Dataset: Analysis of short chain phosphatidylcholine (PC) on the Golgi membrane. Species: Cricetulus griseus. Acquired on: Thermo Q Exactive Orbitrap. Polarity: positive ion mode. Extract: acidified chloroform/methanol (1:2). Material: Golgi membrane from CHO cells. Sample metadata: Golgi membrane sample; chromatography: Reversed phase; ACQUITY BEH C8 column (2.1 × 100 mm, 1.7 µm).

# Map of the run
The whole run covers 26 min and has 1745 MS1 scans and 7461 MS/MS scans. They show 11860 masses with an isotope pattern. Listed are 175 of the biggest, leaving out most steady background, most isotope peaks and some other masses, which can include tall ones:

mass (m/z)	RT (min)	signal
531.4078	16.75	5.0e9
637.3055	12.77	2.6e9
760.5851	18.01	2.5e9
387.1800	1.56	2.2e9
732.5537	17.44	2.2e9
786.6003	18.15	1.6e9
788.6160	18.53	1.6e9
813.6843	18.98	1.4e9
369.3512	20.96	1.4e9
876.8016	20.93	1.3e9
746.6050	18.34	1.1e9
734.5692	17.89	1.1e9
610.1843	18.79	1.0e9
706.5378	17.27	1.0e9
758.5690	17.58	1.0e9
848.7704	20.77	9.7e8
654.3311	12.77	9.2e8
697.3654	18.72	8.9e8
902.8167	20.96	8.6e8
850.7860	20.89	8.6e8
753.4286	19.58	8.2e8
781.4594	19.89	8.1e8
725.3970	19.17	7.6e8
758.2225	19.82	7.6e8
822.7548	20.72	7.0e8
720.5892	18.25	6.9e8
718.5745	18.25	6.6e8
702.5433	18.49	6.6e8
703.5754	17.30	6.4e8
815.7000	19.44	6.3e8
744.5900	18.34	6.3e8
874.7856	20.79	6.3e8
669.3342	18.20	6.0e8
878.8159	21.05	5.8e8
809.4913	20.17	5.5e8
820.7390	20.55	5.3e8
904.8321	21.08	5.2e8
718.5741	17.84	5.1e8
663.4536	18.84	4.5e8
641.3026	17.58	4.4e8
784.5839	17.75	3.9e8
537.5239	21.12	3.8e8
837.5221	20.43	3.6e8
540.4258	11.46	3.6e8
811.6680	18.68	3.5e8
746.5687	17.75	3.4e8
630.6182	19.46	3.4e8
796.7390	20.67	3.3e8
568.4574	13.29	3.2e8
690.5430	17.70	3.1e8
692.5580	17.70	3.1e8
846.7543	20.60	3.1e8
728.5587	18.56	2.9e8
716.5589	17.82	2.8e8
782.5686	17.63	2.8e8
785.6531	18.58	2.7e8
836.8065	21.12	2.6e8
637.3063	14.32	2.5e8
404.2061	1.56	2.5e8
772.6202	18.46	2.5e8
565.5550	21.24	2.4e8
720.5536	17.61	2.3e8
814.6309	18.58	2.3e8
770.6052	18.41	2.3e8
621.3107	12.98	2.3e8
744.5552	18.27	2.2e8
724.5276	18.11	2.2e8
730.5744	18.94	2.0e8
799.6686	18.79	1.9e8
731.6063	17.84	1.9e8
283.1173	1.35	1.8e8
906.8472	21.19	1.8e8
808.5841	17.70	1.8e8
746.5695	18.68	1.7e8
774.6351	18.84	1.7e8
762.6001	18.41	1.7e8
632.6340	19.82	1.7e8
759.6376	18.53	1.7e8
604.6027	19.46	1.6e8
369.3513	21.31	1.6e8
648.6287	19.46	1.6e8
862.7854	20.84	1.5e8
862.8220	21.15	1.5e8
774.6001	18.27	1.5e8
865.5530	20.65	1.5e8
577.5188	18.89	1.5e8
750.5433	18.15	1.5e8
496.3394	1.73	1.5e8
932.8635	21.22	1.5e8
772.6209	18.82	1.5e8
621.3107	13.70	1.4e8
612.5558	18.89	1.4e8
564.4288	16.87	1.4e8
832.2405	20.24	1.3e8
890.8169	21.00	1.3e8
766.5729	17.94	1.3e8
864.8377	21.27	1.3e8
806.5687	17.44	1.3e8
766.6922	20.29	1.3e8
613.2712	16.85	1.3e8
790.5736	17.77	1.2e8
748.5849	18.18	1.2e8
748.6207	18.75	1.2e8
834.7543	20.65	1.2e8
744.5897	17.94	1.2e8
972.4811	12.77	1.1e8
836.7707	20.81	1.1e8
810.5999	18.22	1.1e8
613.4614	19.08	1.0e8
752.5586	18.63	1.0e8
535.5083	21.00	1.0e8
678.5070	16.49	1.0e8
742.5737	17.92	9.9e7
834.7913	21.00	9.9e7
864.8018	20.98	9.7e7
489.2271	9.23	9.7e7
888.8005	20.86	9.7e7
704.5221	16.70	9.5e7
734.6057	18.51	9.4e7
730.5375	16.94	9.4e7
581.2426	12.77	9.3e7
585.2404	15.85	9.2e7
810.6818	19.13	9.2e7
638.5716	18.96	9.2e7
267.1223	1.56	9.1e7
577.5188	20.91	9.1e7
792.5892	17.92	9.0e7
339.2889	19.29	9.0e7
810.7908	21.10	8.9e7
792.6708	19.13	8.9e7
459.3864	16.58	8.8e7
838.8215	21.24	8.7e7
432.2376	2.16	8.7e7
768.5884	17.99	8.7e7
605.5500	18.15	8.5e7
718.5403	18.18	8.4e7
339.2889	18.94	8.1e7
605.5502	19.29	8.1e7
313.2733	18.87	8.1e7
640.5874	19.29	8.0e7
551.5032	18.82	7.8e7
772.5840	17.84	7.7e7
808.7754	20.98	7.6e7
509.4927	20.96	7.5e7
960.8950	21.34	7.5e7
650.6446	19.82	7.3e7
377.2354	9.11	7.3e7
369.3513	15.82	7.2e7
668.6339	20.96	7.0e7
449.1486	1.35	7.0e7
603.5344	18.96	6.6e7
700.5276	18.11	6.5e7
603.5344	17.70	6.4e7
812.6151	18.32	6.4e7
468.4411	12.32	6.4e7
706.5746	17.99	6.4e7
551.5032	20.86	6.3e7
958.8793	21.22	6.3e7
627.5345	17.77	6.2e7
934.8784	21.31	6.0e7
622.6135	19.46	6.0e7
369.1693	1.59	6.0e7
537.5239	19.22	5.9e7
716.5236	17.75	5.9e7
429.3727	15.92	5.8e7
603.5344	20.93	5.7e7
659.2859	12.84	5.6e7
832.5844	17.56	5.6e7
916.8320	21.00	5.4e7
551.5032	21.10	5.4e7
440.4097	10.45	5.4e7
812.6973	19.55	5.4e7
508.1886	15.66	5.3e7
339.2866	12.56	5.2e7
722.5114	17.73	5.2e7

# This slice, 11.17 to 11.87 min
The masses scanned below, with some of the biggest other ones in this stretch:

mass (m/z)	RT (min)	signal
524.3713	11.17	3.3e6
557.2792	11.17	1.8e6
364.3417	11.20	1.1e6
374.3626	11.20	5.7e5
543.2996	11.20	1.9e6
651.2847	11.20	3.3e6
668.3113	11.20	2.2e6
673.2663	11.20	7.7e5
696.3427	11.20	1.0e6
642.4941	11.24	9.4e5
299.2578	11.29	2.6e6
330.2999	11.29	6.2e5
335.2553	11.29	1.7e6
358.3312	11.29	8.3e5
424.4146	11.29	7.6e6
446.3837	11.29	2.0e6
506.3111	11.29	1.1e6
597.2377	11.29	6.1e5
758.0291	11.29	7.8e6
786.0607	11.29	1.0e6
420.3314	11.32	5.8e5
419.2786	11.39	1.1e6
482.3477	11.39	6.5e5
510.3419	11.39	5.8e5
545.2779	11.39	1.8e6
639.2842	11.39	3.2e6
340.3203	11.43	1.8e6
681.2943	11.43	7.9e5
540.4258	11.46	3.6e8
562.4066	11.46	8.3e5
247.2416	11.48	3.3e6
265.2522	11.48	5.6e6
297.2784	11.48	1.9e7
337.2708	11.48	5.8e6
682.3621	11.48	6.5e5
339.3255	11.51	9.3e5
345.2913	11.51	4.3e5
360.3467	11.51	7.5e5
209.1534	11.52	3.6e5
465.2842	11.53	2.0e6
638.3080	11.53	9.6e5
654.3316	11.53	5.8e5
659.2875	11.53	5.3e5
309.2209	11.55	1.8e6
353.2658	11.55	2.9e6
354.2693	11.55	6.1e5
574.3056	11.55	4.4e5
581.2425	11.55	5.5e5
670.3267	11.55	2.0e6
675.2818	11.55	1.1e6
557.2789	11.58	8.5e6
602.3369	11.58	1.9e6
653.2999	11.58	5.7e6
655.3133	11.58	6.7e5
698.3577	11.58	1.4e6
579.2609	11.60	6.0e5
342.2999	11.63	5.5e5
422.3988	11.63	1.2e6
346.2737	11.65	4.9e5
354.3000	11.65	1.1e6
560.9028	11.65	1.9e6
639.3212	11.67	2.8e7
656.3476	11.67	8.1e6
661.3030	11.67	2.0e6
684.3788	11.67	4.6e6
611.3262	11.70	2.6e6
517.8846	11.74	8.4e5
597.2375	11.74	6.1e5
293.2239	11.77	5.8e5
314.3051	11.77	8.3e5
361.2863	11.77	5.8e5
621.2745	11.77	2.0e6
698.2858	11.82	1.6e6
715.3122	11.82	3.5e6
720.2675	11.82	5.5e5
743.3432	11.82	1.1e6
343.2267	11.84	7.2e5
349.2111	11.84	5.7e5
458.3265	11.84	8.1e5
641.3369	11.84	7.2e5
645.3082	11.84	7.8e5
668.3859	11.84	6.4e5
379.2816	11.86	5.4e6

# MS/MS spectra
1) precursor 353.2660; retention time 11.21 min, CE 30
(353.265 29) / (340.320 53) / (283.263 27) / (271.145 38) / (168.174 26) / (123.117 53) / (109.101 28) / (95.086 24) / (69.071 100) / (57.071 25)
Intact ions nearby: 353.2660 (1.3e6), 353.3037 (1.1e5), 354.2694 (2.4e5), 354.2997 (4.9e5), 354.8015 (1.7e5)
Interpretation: Fragments with one fitting formula: 109.101 C8H13+, 95.086 C7H11+, 69.071 C5H9+. No formula scored well. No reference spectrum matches.

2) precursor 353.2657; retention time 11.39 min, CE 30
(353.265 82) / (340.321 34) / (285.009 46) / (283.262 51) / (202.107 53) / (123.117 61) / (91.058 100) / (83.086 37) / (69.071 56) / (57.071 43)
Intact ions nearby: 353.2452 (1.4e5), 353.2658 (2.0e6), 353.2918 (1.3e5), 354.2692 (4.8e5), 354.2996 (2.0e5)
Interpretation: Reads as siloxane background ion. A better scan would help confirm this. Confidence 0.93.

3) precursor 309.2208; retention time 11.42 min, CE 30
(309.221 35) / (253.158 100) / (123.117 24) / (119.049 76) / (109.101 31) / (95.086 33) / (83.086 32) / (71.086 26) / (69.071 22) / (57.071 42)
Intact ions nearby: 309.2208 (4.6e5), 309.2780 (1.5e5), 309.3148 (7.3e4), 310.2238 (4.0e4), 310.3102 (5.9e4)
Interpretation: Best ion formula, uncertain: C22H29O+. The call may need more than this one scan. Confidence 0.70.
Peaks: m/z 57.071 C4H9+ | m/z 69.071 C5H9+ | m/z 71.086 C5H11+ | m/z 83.086 C6H11+ | m/z 95.086 C7H11+ | m/z 109.101 C8H13+ | m/z 119.049 C8H7O+ | m/z 309.221 C22H29O+ precursor
Structure candidates, most likely first: CC(C=CC=C(C)C=CC1C(C)=CC(O)CC1(C)C)=CC=CC=O as [M+H-H2O]+ 12% | CC(C=CC=C(C)C=CC=CC1=C(C)C=CCC1(C)C)=CC=O as [M+H]+ 7% | 2,6,11,15-tetramethyloctadeca-2,4,6,8,10,12,14,16-octaenal, CC=CC(C)=CC=CC(C)=CC=CC=C(C)C=CC=C(C)C=O as [M+H]+ 3% | other 78%

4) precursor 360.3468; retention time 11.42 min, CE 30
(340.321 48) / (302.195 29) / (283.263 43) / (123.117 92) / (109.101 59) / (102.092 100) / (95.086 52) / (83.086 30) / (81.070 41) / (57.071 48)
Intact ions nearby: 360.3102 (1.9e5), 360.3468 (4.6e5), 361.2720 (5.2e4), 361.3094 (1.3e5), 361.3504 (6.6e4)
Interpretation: Best ion formula, uncertain: C21H46NO3+. Confidence 0.73.
Peaks: m/z 57.071 C4H9+ | m/z 81.070 C6H9+ | m/z 83.086 C6H11+ | m/z 95.086 C7H11+ | m/z 102.092 C5H12NO+ | m/z 109.101 C8H13+ | m/z 283.263 C18H35O2+
Structure candidates for C21H42O3 [M+NH4]+, most likely first: Propylene glycol monostearate, CCCCCCCCCCCCCCCCCC(=O)OCC(C)O 23% | other 77%

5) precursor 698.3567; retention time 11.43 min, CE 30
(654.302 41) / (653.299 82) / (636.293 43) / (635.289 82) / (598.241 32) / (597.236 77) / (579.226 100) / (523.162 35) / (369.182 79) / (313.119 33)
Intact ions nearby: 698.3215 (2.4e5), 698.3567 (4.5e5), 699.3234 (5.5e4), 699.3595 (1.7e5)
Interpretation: Neutral losses: C2H7N to 653.299. No formula scored well. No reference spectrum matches.

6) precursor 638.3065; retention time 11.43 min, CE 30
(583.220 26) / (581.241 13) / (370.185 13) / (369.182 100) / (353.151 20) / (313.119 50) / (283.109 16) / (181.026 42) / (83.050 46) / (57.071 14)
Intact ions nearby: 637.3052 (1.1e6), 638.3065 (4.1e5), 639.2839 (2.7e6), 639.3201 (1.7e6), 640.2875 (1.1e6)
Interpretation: Formula only (level 4): ion C33H39F3N7O3+; adduct uncertain.
Peaks: m/z 57.071 C4H9+ | m/z 83.050 C5H7O+ | m/z 181.026 C10H4F3+ | m/z 283.109 C16H15N2O3+ | m/z 313.119 C18H13N6+ | m/z 369.182 C22H21N6+

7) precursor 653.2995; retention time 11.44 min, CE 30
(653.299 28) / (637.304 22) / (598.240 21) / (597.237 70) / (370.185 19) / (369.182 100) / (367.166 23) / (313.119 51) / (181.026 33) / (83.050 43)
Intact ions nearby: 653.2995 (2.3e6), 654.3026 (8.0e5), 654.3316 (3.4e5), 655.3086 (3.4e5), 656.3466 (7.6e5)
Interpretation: Best ion formula, uncertain: C33H51O9P2+.

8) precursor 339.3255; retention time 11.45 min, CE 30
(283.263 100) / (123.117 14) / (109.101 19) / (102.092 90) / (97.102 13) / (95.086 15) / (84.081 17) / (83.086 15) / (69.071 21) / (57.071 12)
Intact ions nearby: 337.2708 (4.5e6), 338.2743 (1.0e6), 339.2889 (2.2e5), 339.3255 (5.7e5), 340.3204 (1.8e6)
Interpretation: Neutral losses: C4H8 to 283.263. Fragments with one fitting formula: 109.101 C8H13+, 102.092 C5H12NO+, 97.102 C7H13+, 95.086 C7H11+, 84.081 C5H10N+, 83.086 C6H11+, 69.071 C5H9+. No formula scored well. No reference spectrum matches.

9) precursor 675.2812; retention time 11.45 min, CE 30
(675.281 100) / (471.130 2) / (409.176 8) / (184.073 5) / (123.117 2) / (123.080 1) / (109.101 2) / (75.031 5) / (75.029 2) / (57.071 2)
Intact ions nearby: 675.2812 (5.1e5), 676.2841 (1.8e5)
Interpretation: Fragments with one fitting formula: 109.101 C8H13+. No formula scored well. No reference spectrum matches.

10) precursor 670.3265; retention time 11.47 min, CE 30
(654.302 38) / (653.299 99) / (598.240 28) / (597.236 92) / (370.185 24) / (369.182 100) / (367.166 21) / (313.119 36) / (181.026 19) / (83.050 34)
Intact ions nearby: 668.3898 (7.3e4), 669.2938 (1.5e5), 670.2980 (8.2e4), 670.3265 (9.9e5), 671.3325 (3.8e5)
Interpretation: C33H54NO9P2+; most likely C33H50O9P2 as [M+NH4]+. No structure assigned.

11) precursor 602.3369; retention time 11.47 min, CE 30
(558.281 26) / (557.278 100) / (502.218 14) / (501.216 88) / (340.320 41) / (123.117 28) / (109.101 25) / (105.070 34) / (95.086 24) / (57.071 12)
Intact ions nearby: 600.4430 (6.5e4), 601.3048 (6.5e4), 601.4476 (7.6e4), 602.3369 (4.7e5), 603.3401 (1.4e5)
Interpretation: Fragments with one fitting formula: 109.101 C8H13+, 105.070 C8H9+, 95.086 C7H11+. No formula scored well. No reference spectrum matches.

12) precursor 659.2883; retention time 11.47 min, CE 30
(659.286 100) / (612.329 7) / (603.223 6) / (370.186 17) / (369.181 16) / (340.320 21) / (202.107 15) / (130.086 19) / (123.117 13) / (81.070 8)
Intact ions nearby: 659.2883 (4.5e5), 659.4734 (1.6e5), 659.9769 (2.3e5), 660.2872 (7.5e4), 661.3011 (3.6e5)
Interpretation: Fragments with one fitting formula: 130.086 C6H12NO2+, 81.070 C6H9+. No formula scored well. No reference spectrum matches.

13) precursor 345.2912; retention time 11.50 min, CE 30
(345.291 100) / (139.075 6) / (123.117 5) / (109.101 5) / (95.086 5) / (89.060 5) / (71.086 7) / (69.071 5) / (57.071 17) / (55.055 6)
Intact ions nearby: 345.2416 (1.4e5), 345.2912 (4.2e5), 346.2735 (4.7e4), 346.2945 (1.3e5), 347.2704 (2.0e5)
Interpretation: Fragments with one fitting formula: 109.101 C8H13+, 95.086 C7H11+, 89.060 C4H9O2+, 71.086 C5H11+, 69.071 C5H9+. No formula scored well. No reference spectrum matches.

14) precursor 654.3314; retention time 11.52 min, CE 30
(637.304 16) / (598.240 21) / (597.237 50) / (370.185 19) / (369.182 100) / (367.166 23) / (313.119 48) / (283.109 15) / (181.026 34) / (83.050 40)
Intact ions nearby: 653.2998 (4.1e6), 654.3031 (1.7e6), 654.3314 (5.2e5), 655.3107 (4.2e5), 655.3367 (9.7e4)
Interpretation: Best ion formula, uncertain: C33H54NO8P2+. The call may need more than this one scan. The spectrum may be mixed.

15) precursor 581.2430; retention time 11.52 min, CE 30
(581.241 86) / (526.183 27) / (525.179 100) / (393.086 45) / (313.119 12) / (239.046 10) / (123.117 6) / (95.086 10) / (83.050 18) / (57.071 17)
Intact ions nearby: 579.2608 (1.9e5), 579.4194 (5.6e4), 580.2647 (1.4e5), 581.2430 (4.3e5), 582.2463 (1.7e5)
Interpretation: Fragments with one fitting formula: 95.086 C7H11+, 83.050 C5H7O+. No formula scored well. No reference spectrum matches.

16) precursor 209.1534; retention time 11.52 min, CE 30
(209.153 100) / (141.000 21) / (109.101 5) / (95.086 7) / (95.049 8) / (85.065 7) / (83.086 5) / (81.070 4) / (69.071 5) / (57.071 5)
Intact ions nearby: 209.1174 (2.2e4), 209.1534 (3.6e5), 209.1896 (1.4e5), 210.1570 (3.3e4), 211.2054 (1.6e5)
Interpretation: C13H21O2+; most likely C13H20O2 as [M+H]+. No structure assigned. Confidence 0.85.
Peaks: m/z 57.071 C4H9+ | m/z 69.071 C5H9+ | m/z 81.070 C6H9+ | m/z 83.086 C6H11+ | m/z 85.065 C5H9O+ | m/z 95.049 C6H7O+ | m/z 95.086 C7H11+ | m/z 109.101 C8H13+ | m/z 209.153 C13H21O2+ precursor

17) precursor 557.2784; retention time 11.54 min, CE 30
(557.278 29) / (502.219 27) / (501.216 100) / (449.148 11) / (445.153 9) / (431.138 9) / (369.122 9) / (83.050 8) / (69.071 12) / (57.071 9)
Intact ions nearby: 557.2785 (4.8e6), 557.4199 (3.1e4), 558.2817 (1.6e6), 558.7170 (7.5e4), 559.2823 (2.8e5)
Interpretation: Neutral losses: C4H8 to 501.216. Fragments with one fitting formula: 83.050 C5H7O+, 69.071 C5H9+. Formula candidates: C28H45O9S+ 0.10. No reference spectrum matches.

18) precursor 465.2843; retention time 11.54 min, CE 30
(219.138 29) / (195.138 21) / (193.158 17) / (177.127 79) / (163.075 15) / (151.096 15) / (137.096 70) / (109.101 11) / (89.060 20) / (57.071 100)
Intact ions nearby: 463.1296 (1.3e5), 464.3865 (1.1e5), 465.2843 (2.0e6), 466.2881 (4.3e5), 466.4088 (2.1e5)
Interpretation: Fragments with one fitting formula: 109.101 C8H13+, 89.060 C4H9O2+. No formula scored well. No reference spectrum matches.

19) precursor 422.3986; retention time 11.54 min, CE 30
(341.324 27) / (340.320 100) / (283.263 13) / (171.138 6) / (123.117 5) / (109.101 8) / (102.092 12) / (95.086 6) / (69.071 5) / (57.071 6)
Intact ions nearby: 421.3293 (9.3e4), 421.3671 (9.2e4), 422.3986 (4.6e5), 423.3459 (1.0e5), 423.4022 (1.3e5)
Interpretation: Composition C27H52NO2+; not identified further. Confidence 0.96.
Peaks: m/z 57.071 C4H9+ | m/z 69.071 C5H9+ | m/z 95.086 C7H11+ | m/z 102.092 C5H12NO+ | m/z 109.101 C8H13+ | m/z 171.138 C10H19O2+ | m/z 340.320 C21H42NO2+ loss of C6H10

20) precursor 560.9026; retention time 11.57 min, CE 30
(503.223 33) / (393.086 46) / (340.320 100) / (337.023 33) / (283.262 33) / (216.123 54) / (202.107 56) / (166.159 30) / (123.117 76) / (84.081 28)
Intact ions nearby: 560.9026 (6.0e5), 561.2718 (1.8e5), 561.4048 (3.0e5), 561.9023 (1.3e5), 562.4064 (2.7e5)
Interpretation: Fragments with one fitting formula: 166.159 C11H20N+, 84.081 C5H10N+. No formula scored well. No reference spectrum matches.

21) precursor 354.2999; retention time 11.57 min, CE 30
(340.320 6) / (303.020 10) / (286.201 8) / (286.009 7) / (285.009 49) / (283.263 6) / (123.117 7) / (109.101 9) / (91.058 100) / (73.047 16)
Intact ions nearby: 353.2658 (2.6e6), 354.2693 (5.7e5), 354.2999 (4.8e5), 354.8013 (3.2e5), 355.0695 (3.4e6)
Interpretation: Best ion formula, uncertain: C21H40NO3+. Another ion of the same compound would help confirm this. Much of the strong signal is not assigned to this ion. The spectrum may be mixed.

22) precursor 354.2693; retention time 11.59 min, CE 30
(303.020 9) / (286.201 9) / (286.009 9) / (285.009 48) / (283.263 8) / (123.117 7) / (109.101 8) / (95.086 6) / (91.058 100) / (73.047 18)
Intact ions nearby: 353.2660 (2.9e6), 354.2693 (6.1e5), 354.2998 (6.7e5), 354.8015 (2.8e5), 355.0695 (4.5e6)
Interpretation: Fragments with one fitting formula: 109.101 C8H13+, 95.086 C7H11+. No formula scored well. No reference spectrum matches. The spectrum may be mixed.

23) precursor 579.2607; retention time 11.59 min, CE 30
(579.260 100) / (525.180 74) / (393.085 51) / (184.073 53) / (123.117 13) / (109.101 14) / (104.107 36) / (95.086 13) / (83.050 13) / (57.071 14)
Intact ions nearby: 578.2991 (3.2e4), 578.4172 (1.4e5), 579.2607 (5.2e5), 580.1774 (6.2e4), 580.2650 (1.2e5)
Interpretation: Fragments with one fitting formula: 109.101 C8H13+, 104.107 C5H14NO+, 95.086 C7H11+, 83.050 C5H7O+. No formula scored well. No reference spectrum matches.

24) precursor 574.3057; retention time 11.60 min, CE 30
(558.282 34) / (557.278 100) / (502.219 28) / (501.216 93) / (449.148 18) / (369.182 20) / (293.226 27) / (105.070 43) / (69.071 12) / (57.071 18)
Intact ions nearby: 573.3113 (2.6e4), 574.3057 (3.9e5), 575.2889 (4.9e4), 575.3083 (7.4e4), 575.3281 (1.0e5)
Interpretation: Fragments with one fitting formula: 105.070 C8H9+, 69.071 C5H9+. No formula scored well. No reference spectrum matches.

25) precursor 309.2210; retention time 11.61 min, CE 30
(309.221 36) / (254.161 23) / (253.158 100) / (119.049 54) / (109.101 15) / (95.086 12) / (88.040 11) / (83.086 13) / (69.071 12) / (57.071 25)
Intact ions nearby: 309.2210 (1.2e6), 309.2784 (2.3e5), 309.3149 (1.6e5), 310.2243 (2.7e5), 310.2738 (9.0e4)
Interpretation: Best ion formula, uncertain: C22H29O+. The call may need more than this one scan.

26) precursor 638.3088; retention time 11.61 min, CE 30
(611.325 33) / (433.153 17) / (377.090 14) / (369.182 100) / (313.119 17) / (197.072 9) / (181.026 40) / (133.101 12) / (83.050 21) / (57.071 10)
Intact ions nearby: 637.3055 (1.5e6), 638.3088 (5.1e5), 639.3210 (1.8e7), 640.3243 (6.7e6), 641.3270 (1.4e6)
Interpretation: Fragments with one fitting formula: 133.101 C10H13+, 83.050 C5H7O+. No formula scored well. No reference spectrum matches.

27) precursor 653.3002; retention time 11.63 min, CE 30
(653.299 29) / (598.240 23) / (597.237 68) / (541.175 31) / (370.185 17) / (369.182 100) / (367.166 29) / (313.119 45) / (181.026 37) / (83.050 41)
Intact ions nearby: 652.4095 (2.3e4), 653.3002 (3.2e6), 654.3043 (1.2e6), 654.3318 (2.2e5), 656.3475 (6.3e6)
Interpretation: Best ion formula, uncertain: C33H51O9P2+. Confidence 0.54.
Peaks: m/z 83.050 C5H7O+ | m/z 181.026 C5H10O5P+ | m/z 367.166 C12H33O8P2+ | m/z 541.175 C25H35O9P2+ | m/z 597.237 C29H43O9P2+ loss of C4H8 | m/z 653.299 C33H51O9P2+ precursor

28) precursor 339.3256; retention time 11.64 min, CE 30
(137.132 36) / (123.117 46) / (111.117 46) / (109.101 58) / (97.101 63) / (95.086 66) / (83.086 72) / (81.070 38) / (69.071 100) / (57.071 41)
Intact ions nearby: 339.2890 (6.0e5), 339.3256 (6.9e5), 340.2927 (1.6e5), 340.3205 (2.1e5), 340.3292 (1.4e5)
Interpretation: C22H43O2+; most likely C22H44O3 as [M+H-H2O]+. No structure assigned. Confidence 0.80. Class: Fatty Acyls. The spectrum may be mixed.
Peaks: m/z 57.071 C4H9+ | m/z 69.071 C5H9+ | m/z 81.070 C6H9+ | m/z 83.086 C6H11+ | m/z 95.086 C7H11+ | m/z 97.101 C7H13+ | m/z 109.101 C8H13+ | m/z 111.117 C8H15+ | m/z 137.132 C10H17+

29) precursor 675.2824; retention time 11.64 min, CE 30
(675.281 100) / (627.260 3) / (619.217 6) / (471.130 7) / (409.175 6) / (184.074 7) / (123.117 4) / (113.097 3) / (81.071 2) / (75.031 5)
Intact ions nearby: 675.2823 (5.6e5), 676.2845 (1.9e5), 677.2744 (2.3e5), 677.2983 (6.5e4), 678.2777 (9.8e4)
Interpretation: Fragments with one fitting formula: 113.097 C7H13O+, 81.071 C6H9+. No formula scored well. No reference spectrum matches.

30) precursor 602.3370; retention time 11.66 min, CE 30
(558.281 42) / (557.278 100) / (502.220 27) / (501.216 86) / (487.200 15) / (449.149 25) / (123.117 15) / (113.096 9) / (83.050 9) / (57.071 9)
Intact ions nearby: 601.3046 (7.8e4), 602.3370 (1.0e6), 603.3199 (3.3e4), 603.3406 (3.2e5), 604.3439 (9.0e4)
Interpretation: Fragments with one fitting formula: 113.096 C7H13O+, 83.050 C5H7O+. No formula scored well. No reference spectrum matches.

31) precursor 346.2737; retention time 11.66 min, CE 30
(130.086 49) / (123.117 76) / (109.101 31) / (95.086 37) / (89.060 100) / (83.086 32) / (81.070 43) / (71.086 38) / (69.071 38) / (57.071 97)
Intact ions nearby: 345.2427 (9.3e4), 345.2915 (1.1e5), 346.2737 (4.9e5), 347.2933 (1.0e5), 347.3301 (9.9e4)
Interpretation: Best ion formula, uncertain: C22H36NO2+. Confidence 0.83.
Peaks: m/z 57.071 C4H9+ | m/z 69.071 C5H9+ | m/z 71.086 C5H11+ | m/z 81.070 C6H9+ | m/z 83.086 C6H11+ | m/z 95.086 C7H11+ | m/z 109.101 C8H13+ | m/z 130.086 C6H12NO2+

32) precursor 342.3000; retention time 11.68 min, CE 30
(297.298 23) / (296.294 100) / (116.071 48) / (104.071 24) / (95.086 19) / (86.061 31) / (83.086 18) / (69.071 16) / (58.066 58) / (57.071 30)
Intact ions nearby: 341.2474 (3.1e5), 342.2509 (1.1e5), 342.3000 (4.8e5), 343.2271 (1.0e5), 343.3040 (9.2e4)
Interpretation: C20H40NO3+; most likely C20H39NO3 as [M+H]+. No structure assigned. Confidence 0.91.
Peaks: m/z 57.071 C4H9+ | m/z 58.066 C3H8N+ | m/z 69.071 C5H9+ | m/z 83.086 C6H11+ | m/z 86.061 C4H8NO+ | m/z 95.086 C7H11+ | m/z 104.071 C4H10NO2+ | m/z 116.071 C5H10NO2+ | m/z 296.294 C19H38NO+ loss of CH2O2

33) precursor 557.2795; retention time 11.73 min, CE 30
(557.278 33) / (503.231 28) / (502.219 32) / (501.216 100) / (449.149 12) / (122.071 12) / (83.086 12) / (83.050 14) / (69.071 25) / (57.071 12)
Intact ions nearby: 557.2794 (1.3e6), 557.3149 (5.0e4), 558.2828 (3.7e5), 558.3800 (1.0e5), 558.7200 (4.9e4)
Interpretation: Fragments with one fitting formula: 122.071 C6H8N3+, 83.086 C6H11+, 83.050 C5H7O+, 69.071 C5H9+. No formula scored well. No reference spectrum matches.

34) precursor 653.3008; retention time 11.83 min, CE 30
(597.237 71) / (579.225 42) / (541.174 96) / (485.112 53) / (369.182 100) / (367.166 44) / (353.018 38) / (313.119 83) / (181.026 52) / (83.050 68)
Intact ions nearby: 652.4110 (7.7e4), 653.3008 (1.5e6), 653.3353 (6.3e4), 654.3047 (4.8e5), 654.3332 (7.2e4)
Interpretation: Fragments with one fitting formula: 83.050 C5H7O+. No formula scored well. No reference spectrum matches.

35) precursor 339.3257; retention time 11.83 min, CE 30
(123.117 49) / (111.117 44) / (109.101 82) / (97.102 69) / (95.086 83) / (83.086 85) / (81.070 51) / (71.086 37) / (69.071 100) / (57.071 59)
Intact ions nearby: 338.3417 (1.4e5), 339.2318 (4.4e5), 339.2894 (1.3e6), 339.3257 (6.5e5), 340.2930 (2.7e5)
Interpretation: C22H43O2+; most likely C22H44O3 as [M+H-H2O]+. No structure assigned. Confidence 0.80. Class: Fatty Acyls. The spectrum may be mixed.
Peaks: m/z 57.071 C4H9+ | m/z 69.071 C5H9+ | m/z 71.086 C5H11+ | m/z 81.070 C6H9+ | m/z 83.086 C6H11+ | m/z 95.086 C7H11+ | m/z 97.102 C7H13+ | m/z 109.101 C8H13+ | m/z 111.117 C8H15+

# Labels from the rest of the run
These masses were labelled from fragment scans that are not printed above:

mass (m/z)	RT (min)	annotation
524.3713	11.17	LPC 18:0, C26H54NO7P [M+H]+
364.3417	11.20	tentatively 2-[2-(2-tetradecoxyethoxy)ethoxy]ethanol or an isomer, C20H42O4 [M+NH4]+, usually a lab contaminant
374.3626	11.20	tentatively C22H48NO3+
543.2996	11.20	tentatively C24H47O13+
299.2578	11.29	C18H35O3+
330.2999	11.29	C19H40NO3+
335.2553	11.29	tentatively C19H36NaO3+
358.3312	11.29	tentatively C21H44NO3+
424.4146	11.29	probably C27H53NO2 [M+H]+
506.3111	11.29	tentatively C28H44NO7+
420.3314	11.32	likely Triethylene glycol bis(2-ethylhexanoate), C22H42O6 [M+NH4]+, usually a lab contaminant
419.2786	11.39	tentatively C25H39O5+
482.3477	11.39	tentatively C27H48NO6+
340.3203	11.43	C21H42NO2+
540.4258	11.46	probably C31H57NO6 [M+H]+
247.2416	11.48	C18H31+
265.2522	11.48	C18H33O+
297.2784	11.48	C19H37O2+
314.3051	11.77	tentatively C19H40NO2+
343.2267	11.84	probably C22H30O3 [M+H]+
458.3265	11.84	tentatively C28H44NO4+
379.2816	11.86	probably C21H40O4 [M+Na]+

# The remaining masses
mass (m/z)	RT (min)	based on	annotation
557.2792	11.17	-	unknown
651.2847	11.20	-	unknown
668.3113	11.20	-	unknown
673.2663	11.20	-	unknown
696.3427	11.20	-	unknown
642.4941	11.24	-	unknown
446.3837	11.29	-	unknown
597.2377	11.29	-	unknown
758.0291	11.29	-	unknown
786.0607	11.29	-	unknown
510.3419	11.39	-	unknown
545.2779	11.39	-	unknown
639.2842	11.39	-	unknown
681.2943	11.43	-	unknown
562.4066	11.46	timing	probably [M+Na]+ of the molecule that gives 540.4258 (C31H57NO6)
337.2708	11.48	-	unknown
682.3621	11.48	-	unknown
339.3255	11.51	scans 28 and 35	probably C22H44O3 [M+H-H2O]+ (the spectrum may be mixed)
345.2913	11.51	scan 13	unknown
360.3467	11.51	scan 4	tentatively C21H46NO3+
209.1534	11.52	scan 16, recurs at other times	probably C13H20O2 [M+H]+ (perhaps background, or a peak's tail)
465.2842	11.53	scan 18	unknown
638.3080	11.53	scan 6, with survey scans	probably an isotope peak of 637.3053, and not the ion that its scan alone suggests
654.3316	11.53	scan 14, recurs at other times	tentatively C33H54NO8P2+ (the spectrum may be mixed) (perhaps background, or a peak's tail)
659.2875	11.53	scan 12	unknown
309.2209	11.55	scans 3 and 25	tentatively C22H29O+
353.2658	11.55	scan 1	unknown
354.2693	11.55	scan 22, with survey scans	probably an isotope peak of 353.2658
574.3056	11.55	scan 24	unknown
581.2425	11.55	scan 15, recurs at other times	unknown (perhaps background, or a peak's tail)
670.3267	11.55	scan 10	probably C33H50O9P2 [M+NH4]+
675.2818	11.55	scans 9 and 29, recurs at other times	unknown (perhaps background, or a peak's tail)
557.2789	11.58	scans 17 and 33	unknown
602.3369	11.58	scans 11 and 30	unknown
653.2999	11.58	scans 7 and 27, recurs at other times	tentatively C33H51O9P2+ (perhaps background, or a peak's tail)
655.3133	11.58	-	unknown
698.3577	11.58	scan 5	unknown
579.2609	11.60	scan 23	unknown
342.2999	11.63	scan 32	probably C20H39NO3 [M+H]+
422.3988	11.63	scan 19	C27H52NO2+
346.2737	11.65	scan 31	tentatively C22H36NO2+
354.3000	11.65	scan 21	tentatively C21H40NO3+ (the spectrum may be mixed)
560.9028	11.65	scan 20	unknown
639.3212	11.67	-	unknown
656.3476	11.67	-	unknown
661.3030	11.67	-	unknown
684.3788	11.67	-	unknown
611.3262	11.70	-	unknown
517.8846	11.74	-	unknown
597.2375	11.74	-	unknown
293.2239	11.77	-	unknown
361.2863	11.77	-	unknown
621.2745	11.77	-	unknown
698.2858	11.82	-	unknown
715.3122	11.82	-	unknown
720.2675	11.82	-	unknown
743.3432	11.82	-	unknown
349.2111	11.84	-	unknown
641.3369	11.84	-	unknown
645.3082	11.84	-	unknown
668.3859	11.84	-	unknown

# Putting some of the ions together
- At 11.46 min, 2 masses probably come from one molecule, C31H57NO6: 540.4258 [M+H]+ and 562.4066 [M+Na]+.